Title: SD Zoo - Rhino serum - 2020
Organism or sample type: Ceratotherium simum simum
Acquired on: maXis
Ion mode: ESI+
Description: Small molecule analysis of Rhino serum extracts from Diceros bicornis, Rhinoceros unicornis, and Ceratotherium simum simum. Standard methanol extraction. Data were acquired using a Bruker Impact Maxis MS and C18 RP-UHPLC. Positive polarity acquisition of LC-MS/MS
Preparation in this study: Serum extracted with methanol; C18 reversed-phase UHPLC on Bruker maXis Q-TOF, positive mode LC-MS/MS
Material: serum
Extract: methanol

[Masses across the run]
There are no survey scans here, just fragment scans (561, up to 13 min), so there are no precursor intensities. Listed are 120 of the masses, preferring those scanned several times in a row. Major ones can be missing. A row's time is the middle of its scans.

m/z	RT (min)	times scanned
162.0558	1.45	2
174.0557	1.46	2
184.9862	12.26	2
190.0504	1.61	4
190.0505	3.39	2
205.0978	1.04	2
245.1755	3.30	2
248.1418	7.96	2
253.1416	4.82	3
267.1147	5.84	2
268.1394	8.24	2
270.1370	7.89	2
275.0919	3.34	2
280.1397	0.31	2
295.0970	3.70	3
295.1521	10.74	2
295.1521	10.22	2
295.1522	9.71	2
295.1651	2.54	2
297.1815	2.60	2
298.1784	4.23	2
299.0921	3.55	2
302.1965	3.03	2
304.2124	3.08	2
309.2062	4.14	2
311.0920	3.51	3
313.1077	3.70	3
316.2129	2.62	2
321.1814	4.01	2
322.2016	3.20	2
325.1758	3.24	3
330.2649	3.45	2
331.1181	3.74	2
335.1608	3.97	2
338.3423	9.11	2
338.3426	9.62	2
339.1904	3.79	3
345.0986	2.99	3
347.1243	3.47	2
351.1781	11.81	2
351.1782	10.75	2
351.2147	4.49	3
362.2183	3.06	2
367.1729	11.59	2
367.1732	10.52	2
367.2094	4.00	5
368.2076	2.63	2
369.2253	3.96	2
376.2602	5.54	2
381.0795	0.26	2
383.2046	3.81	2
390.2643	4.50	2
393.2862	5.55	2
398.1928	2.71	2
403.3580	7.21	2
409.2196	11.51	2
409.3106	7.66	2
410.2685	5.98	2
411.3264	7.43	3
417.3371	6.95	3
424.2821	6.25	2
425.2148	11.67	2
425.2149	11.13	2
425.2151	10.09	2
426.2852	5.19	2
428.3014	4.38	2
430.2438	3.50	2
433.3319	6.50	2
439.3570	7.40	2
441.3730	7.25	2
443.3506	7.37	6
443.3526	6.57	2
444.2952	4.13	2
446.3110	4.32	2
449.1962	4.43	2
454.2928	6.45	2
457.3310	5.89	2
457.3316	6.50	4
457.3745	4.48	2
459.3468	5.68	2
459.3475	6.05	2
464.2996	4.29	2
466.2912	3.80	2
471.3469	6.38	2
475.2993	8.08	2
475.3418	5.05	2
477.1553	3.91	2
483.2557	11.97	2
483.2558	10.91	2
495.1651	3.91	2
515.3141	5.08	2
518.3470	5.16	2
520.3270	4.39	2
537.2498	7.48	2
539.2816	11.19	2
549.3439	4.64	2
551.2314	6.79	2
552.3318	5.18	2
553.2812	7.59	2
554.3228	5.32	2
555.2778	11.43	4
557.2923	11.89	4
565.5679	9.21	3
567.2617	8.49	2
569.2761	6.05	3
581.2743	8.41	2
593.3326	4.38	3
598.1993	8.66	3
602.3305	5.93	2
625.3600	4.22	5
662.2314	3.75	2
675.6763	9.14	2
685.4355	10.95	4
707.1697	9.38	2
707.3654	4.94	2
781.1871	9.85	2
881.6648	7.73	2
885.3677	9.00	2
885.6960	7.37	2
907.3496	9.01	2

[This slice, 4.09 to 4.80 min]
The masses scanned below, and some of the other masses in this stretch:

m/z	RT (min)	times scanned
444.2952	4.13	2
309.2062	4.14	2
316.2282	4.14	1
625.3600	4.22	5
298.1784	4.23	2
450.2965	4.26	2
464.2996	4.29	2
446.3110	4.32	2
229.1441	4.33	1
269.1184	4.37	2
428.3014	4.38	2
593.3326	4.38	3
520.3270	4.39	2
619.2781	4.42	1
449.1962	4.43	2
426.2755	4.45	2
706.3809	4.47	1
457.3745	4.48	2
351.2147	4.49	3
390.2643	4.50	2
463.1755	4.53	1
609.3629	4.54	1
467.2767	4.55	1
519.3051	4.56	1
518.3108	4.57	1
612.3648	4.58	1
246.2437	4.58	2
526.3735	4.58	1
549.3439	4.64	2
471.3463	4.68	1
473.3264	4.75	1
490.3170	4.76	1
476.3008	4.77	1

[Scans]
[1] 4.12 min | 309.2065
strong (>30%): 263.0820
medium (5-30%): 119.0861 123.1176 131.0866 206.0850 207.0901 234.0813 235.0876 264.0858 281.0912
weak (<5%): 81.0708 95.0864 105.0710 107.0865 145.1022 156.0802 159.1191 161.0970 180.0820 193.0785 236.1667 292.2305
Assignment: Best ion formula, uncertain: C18H29O4+. A better scan would help confirm this. Much of the strong signal is not assigned to this ion.

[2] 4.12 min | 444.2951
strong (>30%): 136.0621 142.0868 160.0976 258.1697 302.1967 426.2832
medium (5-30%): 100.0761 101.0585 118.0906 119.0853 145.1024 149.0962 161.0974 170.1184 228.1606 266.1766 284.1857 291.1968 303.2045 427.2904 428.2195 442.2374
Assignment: Candidate ion formulas, none certain: C21H43NNaO7+, score 0.25. By mass alone: 145.1024 C11H13+.

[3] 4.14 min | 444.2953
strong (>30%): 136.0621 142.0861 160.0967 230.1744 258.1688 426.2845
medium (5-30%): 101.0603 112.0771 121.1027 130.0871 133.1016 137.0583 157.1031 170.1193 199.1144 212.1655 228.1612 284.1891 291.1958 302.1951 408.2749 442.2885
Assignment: Losses from the precursor: 2 H2O to 408.2749. By mass alone: 170.1193 C9H16NO2+, 157.1031 C12H13+, 133.1016 C10H13+, 121.1027 C9H13+, 112.0771 C6H10NO+.

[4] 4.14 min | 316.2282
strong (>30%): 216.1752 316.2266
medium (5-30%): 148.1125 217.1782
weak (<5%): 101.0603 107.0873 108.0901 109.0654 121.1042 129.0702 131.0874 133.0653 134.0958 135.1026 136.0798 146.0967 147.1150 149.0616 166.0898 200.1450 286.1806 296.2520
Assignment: Candidate ion formulas, none certain: C20H30NO2+, score 0.71. Top candidate: [M+H]+ of C20H29NO2. Assuming C20H30NO2+: assigned product ions: 286.1806 C18H24NO2+, 216.1752 C15H22N+, 200.1450 C14H18N+, 149.0616 C9H9O2+, 148.1125 C10H14N+, 146.0967 C10H12N+, 133.0653 C9H9O+, 129.0702 C10H9+, 109.0654 C7H9O+, 101.0603 C5H9O2+.

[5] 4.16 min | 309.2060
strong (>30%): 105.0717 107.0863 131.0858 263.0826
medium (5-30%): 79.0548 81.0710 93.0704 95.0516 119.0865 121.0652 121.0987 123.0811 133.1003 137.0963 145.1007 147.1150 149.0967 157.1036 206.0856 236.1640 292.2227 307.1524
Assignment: Best ion formula, uncertain: C18H29O4+. Much of the strong signal is not assigned to this ion.

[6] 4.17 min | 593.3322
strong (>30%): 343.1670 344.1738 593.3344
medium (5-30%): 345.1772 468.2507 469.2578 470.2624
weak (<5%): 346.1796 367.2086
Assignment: Ion C33H45N4O6+, likely [M+H]+ of C33H44N4O6; structure open.
Ranked candidates for C33H44N4O6 [M+H]+:
0.16 CCC1=C(C)C(Cc2[nH]c(C=C3N=C(CC4NC(=O)C(C)C4CC)C(C)=C3CCC(=O)O)c(CCC(=O)O)c2C)NC1=O (in silico)
0.84 not listed
Assigned peaks:
m/z 593.3344 C33H45N4O6+ (precursor)
m/z 469.2578 C26H35N3O5+•
m/z 468.2507 C26H34N3O5+
m/z 367.2086 C27H27O+
m/z 344.1738 C19H24N2O4+•
m/z 343.1670 C19H23N2O4+

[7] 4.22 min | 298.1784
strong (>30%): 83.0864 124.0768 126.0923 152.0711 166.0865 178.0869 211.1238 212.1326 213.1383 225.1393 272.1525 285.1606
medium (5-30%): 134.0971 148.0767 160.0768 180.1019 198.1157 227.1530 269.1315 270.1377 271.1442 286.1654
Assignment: By mass alone: 134.0971 C9H12N+, 126.0923 C7H12NO+, 124.0768 C7H10NO+, 83.0864 C6H11+.

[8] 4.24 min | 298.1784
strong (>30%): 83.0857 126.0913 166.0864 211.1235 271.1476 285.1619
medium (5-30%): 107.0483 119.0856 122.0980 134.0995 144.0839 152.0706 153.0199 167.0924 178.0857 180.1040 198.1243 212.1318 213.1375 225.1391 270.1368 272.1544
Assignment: By mass alone: 122.0980 C8H12N+, 119.0856 C9H11+, 83.0857 C6H11+.

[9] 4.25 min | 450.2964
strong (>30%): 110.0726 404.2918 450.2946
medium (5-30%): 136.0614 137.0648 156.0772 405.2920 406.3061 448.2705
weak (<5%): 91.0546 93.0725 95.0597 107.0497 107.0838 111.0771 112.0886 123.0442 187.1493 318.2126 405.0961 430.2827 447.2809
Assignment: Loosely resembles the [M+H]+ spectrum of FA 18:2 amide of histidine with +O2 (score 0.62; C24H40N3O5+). Candidate ion formulas, none certain: C24H40N3O5+, score 0.49. Losses from the precursor: CH2O2 to 404.2918. By mass alone: 156.0772 C6H10N3O2+, 91.0546 C7H7+.

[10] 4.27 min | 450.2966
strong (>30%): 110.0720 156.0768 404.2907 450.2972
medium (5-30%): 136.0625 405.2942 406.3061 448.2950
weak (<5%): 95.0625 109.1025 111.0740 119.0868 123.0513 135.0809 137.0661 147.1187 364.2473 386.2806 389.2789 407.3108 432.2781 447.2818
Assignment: Best ion formula, uncertain: C24H40N3O5+. A better scan would help confirm this.

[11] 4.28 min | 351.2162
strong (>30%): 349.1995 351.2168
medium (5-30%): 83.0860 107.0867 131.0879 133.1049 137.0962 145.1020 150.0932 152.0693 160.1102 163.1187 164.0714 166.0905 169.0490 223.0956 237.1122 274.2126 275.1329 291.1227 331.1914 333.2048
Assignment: By mass alone: 150.0932 C9H12NO+, 145.1020 C11H13+, 107.0867 C8H11+, 83.0860 C6H11+.

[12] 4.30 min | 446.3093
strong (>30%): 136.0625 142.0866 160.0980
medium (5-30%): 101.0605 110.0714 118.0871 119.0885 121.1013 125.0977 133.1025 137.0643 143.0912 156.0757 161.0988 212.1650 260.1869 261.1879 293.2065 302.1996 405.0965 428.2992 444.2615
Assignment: Candidate ion formulas, none certain: C19H40N7O5+, score 0.09. Losses from the precursor: H2O to 428.2992. By mass alone: 160.0980 C7H14NO3+, 133.1025 C10H13+, 125.0977 C8H13O+, 121.1013 C9H13+, 118.0871 C5H12NO2+, 110.0714 C5H8N3+, 101.0605 C5H9O2+.

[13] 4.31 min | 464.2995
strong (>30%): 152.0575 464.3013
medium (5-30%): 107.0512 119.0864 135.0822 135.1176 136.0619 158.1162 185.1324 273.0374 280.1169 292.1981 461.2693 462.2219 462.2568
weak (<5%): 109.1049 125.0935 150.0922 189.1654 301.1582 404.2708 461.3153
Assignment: By mass alone: 135.1176 C10H15+, 135.0822 C9H11O+, 119.0864 C9H11+.

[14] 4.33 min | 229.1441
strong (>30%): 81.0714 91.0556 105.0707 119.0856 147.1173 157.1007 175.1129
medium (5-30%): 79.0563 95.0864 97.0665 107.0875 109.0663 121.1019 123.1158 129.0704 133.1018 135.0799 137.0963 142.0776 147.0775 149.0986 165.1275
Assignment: Probably FA 12:2;O2, C12H20O4, as [M+H]+.
Assigned peaks:
m/z 175.1129 C12H15O+ (3 H2O lost)
m/z 165.1275 C11H17O+ (CH2O2 + H2O lost)
m/z 147.1173 C11H15+
m/z 137.0963 C9H13O+ (C3H8O3 lost)
m/z 133.1018 C10H13+
m/z 129.0704 C10H9+
m/z 121.1019 C9H13+
m/z 119.0856 C9H11+
m/z 109.0663 C7H9O+
m/z 105.0707 C8H9+
m/z 95.0864 C7H11+
m/z 91.0556 C7H7+
m/z 81.0714 C6H9+

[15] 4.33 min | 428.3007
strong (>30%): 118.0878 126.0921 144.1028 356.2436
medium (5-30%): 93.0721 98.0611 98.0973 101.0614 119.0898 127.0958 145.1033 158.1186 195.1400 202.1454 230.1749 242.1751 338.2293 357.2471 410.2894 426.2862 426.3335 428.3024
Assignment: Best ion formula, uncertain: C23H42NO6+.
Assigned peaks:
m/z 428.3024 C23H42NO6+ (precursor)
m/z 356.2436 C19H34NO5+ (C4H8O lost)
m/z 202.1454 C10H20NO3+
m/z 195.1400 C12H19O2+
m/z 158.1186 C8H16NO2+
m/z 144.1028 C7H14NO2+
m/z 126.0921 C7H12NO+
m/z 118.0878 C5H12NO2+
m/z 98.0973 C6H12N+
m/z 98.0611 C5H8NO+

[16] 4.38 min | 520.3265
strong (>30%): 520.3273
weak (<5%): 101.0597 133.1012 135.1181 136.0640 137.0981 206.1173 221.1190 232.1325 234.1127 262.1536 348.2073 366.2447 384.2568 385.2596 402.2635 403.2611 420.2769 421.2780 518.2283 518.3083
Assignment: By mass alone: 135.1181 C10H15+, 133.1012 C10H13+.

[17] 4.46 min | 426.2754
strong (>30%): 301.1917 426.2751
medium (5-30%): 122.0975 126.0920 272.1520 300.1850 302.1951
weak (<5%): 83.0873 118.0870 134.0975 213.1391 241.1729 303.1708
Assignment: Best ion formula, uncertain: C25H36N3O3+.
Assigned peaks:
m/z 426.2751 C25H36N3O3+ (precursor)
m/z 301.1917 C18H25N2O2+
m/z 300.1850 C18H24N2O2+•
m/z 126.0920 C7H12NO+
m/z 122.0975 C8H12N+
m/z 118.0870 C5H12NO2+

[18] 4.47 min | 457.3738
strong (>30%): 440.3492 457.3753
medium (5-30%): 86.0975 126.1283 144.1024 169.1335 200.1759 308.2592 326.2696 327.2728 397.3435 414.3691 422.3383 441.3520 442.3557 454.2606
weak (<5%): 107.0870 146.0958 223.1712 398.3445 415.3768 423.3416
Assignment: Candidate ion formulas, none certain: C24H49N4O4+, score 0.66. Top candidate: [M+H]+ of C24H48N4O4. Assuming C24H49N4O4+: peaks explained: 440.3492 C24H46N3O4+, 422.3383 C24H44N3O3+, 397.3435 C23H45N2O3+, 200.1759 C10H22N3O+, 144.1024 C7H14NO2+, 126.1283 C8H16N+, 86.0975 C5H12N+. Losses from the precursor: NH3 to 440.3492, H2O + NH3 to 422.3383, HNCO to 414.3691.

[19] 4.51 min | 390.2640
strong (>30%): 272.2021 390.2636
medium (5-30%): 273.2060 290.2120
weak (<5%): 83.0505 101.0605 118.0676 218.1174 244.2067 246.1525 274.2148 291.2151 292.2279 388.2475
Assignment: Ion C23H36NO4+, likely [M+H]+ of C23H35NO4; structure open.
Assigned peaks:
m/z 390.2636 C23H36NO4+ (precursor)
m/z 292.2279 C18H30NO2+ (C5H6O2 lost)
m/z 290.2120 C18H28NO2+
m/z 272.2021 C18H26NO+
m/z 244.2067 C17H26N+
m/z 101.0605 C5H9O2+
m/z 83.0505 C5H7O+

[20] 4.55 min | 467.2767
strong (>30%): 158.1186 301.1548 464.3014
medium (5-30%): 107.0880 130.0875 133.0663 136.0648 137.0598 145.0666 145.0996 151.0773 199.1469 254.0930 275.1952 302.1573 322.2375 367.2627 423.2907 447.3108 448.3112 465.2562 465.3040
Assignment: By mass alone: 130.0875 C6H12NO2+.

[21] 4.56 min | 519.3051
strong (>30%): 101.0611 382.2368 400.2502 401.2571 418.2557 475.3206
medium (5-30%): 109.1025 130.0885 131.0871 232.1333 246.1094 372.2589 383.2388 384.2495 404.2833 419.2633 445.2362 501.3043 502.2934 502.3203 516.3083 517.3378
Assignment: By mass alone: 131.0871 C10H11+, 109.1025 C8H13+, 101.0611 C5H9O2+.

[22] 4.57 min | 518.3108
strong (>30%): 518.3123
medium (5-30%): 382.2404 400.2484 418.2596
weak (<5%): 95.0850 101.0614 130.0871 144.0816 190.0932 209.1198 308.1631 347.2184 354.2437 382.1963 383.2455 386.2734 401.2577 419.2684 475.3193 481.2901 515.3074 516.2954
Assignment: Best ion formula, uncertain: C27H45NNaO7+.
Assigned peaks:
m/z 518.3123 C27H45NNaO7+ (precursor)
m/z 401.2577 C21H37O7+
m/z 386.2734 C24H36NO3+
m/z 383.2455 C21H35O6+
m/z 382.2404 C24H32NO3+
m/z 354.2437 C21H33NNaO2+
m/z 209.1198 C13H16NNa+•
m/z 144.0816 C10H10N+
m/z 130.0871 C6H12NO2+

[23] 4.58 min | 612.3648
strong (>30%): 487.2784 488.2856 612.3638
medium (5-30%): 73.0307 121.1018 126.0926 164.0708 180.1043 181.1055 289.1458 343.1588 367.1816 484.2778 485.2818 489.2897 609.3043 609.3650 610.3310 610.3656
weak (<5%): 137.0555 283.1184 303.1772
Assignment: By mass alone: 126.0926 C7H12NO+, 121.1018 C9H13+.

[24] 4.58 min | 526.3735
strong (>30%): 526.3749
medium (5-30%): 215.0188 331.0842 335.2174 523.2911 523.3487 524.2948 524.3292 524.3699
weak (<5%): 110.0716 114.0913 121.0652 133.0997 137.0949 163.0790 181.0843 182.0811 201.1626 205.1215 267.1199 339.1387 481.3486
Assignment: By mass alone: 110.0716 C5H8N3+.

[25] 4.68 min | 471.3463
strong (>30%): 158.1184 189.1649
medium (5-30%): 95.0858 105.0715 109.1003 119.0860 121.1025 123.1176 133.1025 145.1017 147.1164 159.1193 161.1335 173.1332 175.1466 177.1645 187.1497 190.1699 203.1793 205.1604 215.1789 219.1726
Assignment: Ion C30H47O4+, likely [M+H]+ of C30H46O4; structure open.
Assigned peaks:
m/z 205.1604 C14H21O+
m/z 189.1649 C14H21+
m/z 187.1497 C14H19+
m/z 177.1645 C13H21+
m/z 173.1332 C13H17+
m/z 161.1335 C12H17+
m/z 145.1017 C11H13+
m/z 133.1025 C10H13+
m/z 123.1176 C9H15+
m/z 121.1025 C9H13+
m/z 119.0860 C9H11+
m/z 105.0715 C8H9+
m/z 95.0858 C7H11+

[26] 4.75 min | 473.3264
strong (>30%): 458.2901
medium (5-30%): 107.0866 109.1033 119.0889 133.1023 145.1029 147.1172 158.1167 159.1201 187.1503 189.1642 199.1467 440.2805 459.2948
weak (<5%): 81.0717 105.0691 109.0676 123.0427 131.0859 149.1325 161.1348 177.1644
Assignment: By mass alone: 147.1172 C11H15+, 145.1029 C11H13+, 133.1023 C10H13+, 107.0866 C8H11+.

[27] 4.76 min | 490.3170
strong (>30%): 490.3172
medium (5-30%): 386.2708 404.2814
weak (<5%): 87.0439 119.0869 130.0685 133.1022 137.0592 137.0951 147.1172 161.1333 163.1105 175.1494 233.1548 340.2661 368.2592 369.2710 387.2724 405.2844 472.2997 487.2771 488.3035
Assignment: Best ion formula, uncertain: C28H44NO6+. A better scan would help confirm this.
Assigned peaks:
m/z 490.3172 C28H44NO6+ (precursor)
m/z 404.2814 C24H38NO4+ (C4H6O2 lost)
m/z 386.2708 C24H36NO3+
m/z 368.2592 C24H34NO2+
m/z 340.2661 C23H34NO+
m/z 233.1548 C15H21O2+
m/z 175.1494 C13H19+
m/z 161.1333 C12H17+
m/z 147.1172 C11H15+
m/z 133.1022 C10H13+
m/z 119.0869 C9H11+
m/z 87.0439 C4H7O2+

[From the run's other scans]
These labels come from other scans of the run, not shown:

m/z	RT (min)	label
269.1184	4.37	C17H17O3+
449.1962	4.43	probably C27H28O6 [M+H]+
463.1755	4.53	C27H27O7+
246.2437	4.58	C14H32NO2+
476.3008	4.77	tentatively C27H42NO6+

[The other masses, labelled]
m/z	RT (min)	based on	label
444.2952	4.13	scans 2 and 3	unknown
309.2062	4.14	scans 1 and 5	tentatively C18H29O4+ (the spectrum may be mixed)
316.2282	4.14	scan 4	unknown
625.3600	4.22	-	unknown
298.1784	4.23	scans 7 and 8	unknown
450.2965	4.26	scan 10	tentatively C24H40N3O5+
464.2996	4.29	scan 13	unknown
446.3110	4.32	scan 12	unknown
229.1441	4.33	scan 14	likely FA 12:2;O2, C12H20O4 [M+H]+
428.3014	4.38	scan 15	tentatively C23H42NO6+
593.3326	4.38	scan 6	probably C33H44N4O6 [M+H]+
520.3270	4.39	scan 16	unknown
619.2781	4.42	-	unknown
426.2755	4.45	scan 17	tentatively C25H36N3O3+
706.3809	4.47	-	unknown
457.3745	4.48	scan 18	unknown
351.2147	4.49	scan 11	unknown
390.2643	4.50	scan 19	probably C23H35NO4 [M+H]+
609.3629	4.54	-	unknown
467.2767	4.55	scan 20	unknown
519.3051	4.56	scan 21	unknown
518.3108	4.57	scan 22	tentatively C27H45NNaO7+
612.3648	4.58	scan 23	unknown
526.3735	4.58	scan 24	unknown
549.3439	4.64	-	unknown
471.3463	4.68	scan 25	probably C30H46O4 [M+H]+
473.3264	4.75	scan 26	unknown
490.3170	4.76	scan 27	tentatively C28H44NO6+